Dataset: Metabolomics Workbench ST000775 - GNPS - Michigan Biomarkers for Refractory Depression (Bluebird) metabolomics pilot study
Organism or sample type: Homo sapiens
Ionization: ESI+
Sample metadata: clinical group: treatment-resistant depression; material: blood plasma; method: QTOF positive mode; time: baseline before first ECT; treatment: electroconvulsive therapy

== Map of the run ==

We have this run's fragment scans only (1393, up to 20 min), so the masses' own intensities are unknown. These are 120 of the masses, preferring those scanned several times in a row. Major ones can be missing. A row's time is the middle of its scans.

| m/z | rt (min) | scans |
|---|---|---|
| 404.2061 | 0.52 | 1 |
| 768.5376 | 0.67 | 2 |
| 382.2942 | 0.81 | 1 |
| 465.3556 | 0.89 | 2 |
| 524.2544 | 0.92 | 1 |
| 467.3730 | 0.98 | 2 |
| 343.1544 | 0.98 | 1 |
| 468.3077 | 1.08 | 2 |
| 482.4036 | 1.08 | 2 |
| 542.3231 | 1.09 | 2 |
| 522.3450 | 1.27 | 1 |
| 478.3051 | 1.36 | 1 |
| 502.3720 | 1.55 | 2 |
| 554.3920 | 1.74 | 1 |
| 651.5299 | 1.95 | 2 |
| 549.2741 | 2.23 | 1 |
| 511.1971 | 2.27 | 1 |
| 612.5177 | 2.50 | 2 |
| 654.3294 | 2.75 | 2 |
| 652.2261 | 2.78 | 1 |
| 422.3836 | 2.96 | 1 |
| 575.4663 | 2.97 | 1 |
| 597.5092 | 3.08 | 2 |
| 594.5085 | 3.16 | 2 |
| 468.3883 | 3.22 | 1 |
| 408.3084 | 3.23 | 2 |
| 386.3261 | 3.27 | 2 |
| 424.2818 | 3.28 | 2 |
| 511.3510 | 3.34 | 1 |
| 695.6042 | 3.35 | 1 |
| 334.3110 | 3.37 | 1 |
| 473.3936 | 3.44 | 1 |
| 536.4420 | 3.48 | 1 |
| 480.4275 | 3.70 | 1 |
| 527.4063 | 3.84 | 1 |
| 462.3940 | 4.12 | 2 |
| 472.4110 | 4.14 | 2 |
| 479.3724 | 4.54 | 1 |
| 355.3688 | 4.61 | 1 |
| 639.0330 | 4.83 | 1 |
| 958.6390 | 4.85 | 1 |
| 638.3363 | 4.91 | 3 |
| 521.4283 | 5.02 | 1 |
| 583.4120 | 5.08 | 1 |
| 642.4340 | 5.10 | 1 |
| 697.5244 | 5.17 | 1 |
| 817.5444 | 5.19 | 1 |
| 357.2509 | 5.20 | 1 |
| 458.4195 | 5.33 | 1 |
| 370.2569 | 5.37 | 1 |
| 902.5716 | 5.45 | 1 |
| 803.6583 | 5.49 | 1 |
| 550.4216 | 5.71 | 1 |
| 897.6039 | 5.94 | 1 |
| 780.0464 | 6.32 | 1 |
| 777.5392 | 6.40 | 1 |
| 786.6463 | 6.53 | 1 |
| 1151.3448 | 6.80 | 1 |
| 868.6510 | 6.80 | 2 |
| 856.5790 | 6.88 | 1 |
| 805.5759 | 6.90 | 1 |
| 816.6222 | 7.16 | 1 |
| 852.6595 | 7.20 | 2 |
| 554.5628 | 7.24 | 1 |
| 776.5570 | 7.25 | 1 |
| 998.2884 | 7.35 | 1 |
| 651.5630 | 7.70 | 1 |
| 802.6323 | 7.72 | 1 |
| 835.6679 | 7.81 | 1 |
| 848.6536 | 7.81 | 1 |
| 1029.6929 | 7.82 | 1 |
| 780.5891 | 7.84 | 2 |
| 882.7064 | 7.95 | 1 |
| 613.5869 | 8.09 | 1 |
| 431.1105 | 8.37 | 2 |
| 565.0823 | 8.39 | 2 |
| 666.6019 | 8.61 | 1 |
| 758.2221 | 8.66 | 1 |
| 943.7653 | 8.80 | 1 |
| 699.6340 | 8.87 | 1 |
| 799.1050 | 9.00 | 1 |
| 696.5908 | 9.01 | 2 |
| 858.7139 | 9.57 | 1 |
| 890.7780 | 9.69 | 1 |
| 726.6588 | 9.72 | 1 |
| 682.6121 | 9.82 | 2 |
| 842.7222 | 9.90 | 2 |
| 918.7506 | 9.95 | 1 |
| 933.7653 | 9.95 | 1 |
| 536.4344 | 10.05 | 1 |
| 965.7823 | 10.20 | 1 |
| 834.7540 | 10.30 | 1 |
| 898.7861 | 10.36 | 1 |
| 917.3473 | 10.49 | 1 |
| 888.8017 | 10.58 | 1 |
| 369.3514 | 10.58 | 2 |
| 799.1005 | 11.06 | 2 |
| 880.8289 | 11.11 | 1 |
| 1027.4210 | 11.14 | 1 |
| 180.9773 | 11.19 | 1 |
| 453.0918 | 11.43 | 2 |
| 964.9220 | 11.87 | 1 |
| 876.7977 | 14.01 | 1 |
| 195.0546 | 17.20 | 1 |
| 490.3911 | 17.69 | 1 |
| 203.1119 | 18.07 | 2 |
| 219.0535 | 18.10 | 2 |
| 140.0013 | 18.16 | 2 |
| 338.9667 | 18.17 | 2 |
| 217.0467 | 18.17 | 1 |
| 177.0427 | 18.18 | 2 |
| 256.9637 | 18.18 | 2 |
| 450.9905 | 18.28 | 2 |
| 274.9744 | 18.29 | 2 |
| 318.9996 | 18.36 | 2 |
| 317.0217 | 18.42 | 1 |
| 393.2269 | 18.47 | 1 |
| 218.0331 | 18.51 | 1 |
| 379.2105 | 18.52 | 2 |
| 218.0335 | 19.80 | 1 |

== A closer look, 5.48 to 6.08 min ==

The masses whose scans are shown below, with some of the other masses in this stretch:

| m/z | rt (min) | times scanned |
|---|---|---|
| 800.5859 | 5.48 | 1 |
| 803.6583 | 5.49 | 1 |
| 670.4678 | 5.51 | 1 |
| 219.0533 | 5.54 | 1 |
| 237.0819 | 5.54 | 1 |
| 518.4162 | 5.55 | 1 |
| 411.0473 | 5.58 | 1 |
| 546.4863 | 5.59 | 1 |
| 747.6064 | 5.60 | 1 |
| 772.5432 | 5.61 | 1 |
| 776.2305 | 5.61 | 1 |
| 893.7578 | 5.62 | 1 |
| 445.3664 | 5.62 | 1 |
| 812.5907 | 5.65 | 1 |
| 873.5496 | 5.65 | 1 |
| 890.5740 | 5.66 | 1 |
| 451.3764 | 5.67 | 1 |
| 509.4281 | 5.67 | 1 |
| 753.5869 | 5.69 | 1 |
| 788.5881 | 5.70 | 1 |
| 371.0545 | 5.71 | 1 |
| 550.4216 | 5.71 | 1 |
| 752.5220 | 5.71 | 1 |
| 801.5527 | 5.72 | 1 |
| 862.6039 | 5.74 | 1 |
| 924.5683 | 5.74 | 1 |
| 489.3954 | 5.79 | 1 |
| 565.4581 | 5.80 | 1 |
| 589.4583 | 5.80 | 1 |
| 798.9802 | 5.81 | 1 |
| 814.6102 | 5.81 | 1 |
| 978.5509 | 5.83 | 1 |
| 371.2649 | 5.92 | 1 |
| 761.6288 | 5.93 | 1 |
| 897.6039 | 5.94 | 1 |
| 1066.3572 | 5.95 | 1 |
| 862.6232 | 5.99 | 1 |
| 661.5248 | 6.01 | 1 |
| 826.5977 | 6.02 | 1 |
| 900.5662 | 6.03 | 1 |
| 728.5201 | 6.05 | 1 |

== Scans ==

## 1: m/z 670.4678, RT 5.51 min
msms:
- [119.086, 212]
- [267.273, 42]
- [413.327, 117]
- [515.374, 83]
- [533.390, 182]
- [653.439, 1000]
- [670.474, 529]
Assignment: Ion C40H64NO7+, likely [M+NH4]+ of C40H60O7; structure open.
Peak assignments:
  670.474: C40H64NO7+ precursor
  653.439: C40H61O7+
  533.390: C35H51NO3+•
  515.374: C32H51O5+
  413.327: C24H45O5+
  119.086: C9H11+

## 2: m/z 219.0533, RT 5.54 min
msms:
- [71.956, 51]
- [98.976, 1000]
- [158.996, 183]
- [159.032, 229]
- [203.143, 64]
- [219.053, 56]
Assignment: Reads as metal adduct ion.

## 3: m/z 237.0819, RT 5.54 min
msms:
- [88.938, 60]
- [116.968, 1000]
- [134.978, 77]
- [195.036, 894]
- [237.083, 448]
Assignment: Reads as inorganic or metal-containing ion.

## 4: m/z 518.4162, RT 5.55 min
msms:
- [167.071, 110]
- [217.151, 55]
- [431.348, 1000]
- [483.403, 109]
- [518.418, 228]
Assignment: Candidate ion formulas, none certain: C27H56N3O6+ 0.42. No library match.

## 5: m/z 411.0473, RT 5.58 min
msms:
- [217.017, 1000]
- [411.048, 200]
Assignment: Candidate ion formulas, none certain: C19H16NaO7S+ 0.18; C16H20BrN4O2S+ 0.08. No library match.

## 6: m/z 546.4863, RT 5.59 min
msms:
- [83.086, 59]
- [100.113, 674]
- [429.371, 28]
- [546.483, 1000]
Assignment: Candidate ion formulas, none certain: C35H64NO3+ 0.79. If right, neutral C35H63NO3, [M+H]+. Under C35H64NO3+: peaks explained: 429.371 C29H49O2+, 100.113 C6H14N+, 83.086 C6H11+. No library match.

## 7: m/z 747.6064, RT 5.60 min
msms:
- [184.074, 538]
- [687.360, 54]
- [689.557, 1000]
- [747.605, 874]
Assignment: Candidate ion formulas, none certain: C41H83N2O9+ 0.29. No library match.

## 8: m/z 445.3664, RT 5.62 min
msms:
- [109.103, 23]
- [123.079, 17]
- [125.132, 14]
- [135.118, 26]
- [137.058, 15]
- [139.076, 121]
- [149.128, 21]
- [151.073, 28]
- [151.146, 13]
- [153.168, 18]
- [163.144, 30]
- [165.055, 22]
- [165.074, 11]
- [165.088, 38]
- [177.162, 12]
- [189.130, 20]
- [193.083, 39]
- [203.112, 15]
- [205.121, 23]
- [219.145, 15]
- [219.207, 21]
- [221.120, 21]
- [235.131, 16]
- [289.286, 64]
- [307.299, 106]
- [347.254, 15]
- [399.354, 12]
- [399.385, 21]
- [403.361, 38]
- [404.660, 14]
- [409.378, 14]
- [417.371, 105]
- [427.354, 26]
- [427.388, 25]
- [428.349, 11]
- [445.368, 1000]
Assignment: Ion formula probably C29H49O3+.

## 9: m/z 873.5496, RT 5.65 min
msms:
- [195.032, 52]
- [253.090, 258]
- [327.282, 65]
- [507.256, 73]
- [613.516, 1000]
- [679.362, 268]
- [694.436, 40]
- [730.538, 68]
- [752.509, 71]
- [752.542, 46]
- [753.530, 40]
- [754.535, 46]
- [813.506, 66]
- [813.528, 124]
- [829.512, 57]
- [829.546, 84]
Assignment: Ion C46H82O13P+, likely [M+H]+ of C46H81O13P; structure open. Likely class: Glycerophospholipids.
Peak assignments:
  813.528: C44H78O11P+
  753.530: C39H78O11P+
  507.256: C20H44O12P+

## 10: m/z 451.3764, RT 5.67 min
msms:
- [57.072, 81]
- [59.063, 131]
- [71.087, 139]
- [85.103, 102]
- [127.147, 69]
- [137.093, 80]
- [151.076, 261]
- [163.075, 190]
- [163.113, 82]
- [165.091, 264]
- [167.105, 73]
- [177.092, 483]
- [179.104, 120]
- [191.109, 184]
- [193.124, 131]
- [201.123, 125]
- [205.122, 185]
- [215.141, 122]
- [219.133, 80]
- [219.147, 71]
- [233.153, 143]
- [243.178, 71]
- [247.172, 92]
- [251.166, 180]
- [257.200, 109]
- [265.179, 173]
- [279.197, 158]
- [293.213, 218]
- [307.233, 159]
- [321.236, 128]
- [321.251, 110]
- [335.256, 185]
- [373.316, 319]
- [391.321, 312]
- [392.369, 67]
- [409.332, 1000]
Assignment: Mass differences fit C3H6 to 409.332. Small ions: 163.113 C11H15O+, 71.087 C5H11+. Formula: undetermined. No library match.

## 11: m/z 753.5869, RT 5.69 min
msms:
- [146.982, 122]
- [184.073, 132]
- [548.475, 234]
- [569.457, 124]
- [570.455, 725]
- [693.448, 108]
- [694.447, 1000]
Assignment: Ion formula probably C43H82N2O6P+.

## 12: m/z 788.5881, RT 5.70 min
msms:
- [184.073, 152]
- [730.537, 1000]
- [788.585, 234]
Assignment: Ion formula probably C42H83N3O8P+.
Peak assignments:
  788.585: C42H83N3O8P+ precursor
  730.537: C40H77NO8P+
  184.073: C5H15NO4P+
Candidates for C42H82N3O8P [M+H]+, with the chance of each:
  CCCCCCCCCCCCCCCC(=O)OCC(COP(=O)([O-])OCC[N+](C)(C)C)OC(=O)CCCCCCCCCCCCC1(CCCC)N=N1 0.14
  CCCCCCCCCCCCCCCCCC(=O)OCC(COP(=O)([O-])OCC[N+](C)(C)C)OC(=O)CCCCCCCCCCC1(CCCC)N=N1 0.05
  CCCCCCCCCCCCCCCCCC(=O)OCC(COP(=O)([O-])OCC[N+](C)(C)C)OC(=O)CCCCC1(CCCCCCCCCC)N=N1 0.03
  other 0.78

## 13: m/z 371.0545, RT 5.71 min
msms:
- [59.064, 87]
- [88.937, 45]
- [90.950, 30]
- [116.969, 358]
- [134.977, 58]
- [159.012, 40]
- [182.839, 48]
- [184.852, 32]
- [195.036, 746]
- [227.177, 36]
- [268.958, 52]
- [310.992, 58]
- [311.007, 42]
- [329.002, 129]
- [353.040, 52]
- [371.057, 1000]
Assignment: Reads as metal adduct ion.

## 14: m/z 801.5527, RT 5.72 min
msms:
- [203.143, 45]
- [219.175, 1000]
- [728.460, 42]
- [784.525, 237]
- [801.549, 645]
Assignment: [M+NH4]+ of C48H69N3O6; best candidate, uncertain: Irganox 3114, CC(C)(C)c1cc(Cn2c(=O)n(Cc3cc(C(C)(C)C)c(O)c(C(C)(C)C)c3)c(=O)n(Cc3cc(C(C)(C)C)c(O)c(C(C)(C)C)c3)c2=O)cc(C(C)(C)C)c1O. Likely class: Benzene and substituted derivatives.
Peak assignments:
  801.549: C48H73N4O6+ precursor
  784.525: C48H70N3O6+
  728.460: C44H62N3O6+
  219.175: C15H23O+
  203.143: C14H19O+
Candidates for C48H69N3O6 [M+NH4]+, with the chance of each:
  Irganox 3114, CC(C)(C)c1cc(Cn2c(=O)n(Cc3cc(C(C)(C)C)c(O)c(C(C)(C)C)c3)c(=O)n(Cc3cc(C(C)(C)C)c(O)c(C(C)(C)C)c3)c2=O)cc(C(C)(C)C)c1O 0.66
  other 0.34

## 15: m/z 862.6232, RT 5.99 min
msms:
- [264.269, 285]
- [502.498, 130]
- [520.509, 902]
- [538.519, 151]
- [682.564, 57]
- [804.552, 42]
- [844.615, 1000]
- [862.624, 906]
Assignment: A weak lead: Hex2Cer 34:1;O2, C46H87NO13, [M+H]+.
Peak assignments:
  862.624: C46H88NO13+ precursor
  844.615: C46H86NO12+
  804.552: C42H78NO13+
  682.564: C40H76NO7+
  538.519: C34H68NO3+
  520.509: C34H66NO2+
  502.498: C34H64NO+
  264.269: C18H34N+

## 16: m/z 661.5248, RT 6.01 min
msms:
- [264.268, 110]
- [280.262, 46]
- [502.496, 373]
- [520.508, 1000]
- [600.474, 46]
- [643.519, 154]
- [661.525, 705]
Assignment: Likely the lipid PE-Cer 34:1;O2 (C36H73N2O6P, [M+H]+).
Peak assignments:
  661.525: C36H74N2O6P+ precursor
  643.519: C36H72N2O5P+
  600.474: C34H67NO5P+
  520.508: C34H66NO2+
  502.496: C34H64NO+
  264.268: C18H34N+

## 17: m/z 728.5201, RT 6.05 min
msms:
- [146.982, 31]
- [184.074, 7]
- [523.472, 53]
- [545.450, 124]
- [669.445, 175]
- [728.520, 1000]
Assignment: Ion C38H76NNaO8P+, likely [M+Na]+ of C38H76NO8P; structure open. Likely class: Glycerophospholipids.
Peak assignments:
  728.520: C38H76NNaO8P+ precursor
  669.445: C35H67NaO8P+
  146.982: C2H5NaO4P+

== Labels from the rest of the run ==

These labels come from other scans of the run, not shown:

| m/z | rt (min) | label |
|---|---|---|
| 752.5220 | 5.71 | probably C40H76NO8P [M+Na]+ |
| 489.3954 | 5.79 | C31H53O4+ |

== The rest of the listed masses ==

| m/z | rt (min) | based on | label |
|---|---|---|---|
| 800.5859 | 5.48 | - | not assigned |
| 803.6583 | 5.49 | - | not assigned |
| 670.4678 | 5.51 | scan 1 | probably C40H60O7 [M+NH4]+ |
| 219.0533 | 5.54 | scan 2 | probably a metal adduct ion |
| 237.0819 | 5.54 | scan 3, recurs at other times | probably an inorganic or metal-containing ion (perhaps background, or a peak's tail) |
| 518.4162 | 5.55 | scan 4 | not assigned |
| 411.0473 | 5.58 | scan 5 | not assigned |
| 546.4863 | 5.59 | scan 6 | not assigned |
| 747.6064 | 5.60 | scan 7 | not assigned |
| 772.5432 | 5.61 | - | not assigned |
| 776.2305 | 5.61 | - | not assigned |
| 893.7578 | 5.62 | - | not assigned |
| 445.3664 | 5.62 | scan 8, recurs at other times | tentatively C29H49O3+ (perhaps background, or a peak's tail) |
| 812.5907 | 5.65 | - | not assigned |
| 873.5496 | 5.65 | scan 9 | probably C46H81O13P [M+H]+ |
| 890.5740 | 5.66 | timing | probably [M+NH4]+ of the molecule that gives 873.5496 (C46H81O13P) |
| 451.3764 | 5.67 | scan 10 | not assigned |
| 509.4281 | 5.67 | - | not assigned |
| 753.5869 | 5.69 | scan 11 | tentatively C43H82N2O6P+ |
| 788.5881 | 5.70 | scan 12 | tentatively C42H83N3O8P+ |
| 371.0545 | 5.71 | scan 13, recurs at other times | probably a metal adduct ion (perhaps background, or a peak's tail) |
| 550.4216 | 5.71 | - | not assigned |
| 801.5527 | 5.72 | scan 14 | tentatively Irganox 3114, C48H69N3O6 [M+NH4]+, usually a lab contaminant |
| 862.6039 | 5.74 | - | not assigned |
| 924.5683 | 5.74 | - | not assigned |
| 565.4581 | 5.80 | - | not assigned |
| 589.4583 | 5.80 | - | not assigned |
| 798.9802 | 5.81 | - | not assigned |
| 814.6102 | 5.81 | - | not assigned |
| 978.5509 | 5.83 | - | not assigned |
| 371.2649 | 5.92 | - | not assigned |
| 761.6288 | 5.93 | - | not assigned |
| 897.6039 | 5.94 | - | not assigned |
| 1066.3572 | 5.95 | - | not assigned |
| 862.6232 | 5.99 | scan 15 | tentatively Hex2Cer 34:1;O2, C46H87NO13 [M+H]+ |
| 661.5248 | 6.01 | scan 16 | likely PE-Cer 34:1;O2, C36H73N2O6P [M+H]+ |
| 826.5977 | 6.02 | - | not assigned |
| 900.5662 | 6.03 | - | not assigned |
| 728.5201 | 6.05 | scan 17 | probably C38H76NO8P [M+Na]+ |

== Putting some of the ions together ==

- At 5.65 min, 2 masses probably come from one molecule, C46H81O13P: 873.5496 [M+H]+ and 890.5740 [M+NH4]+.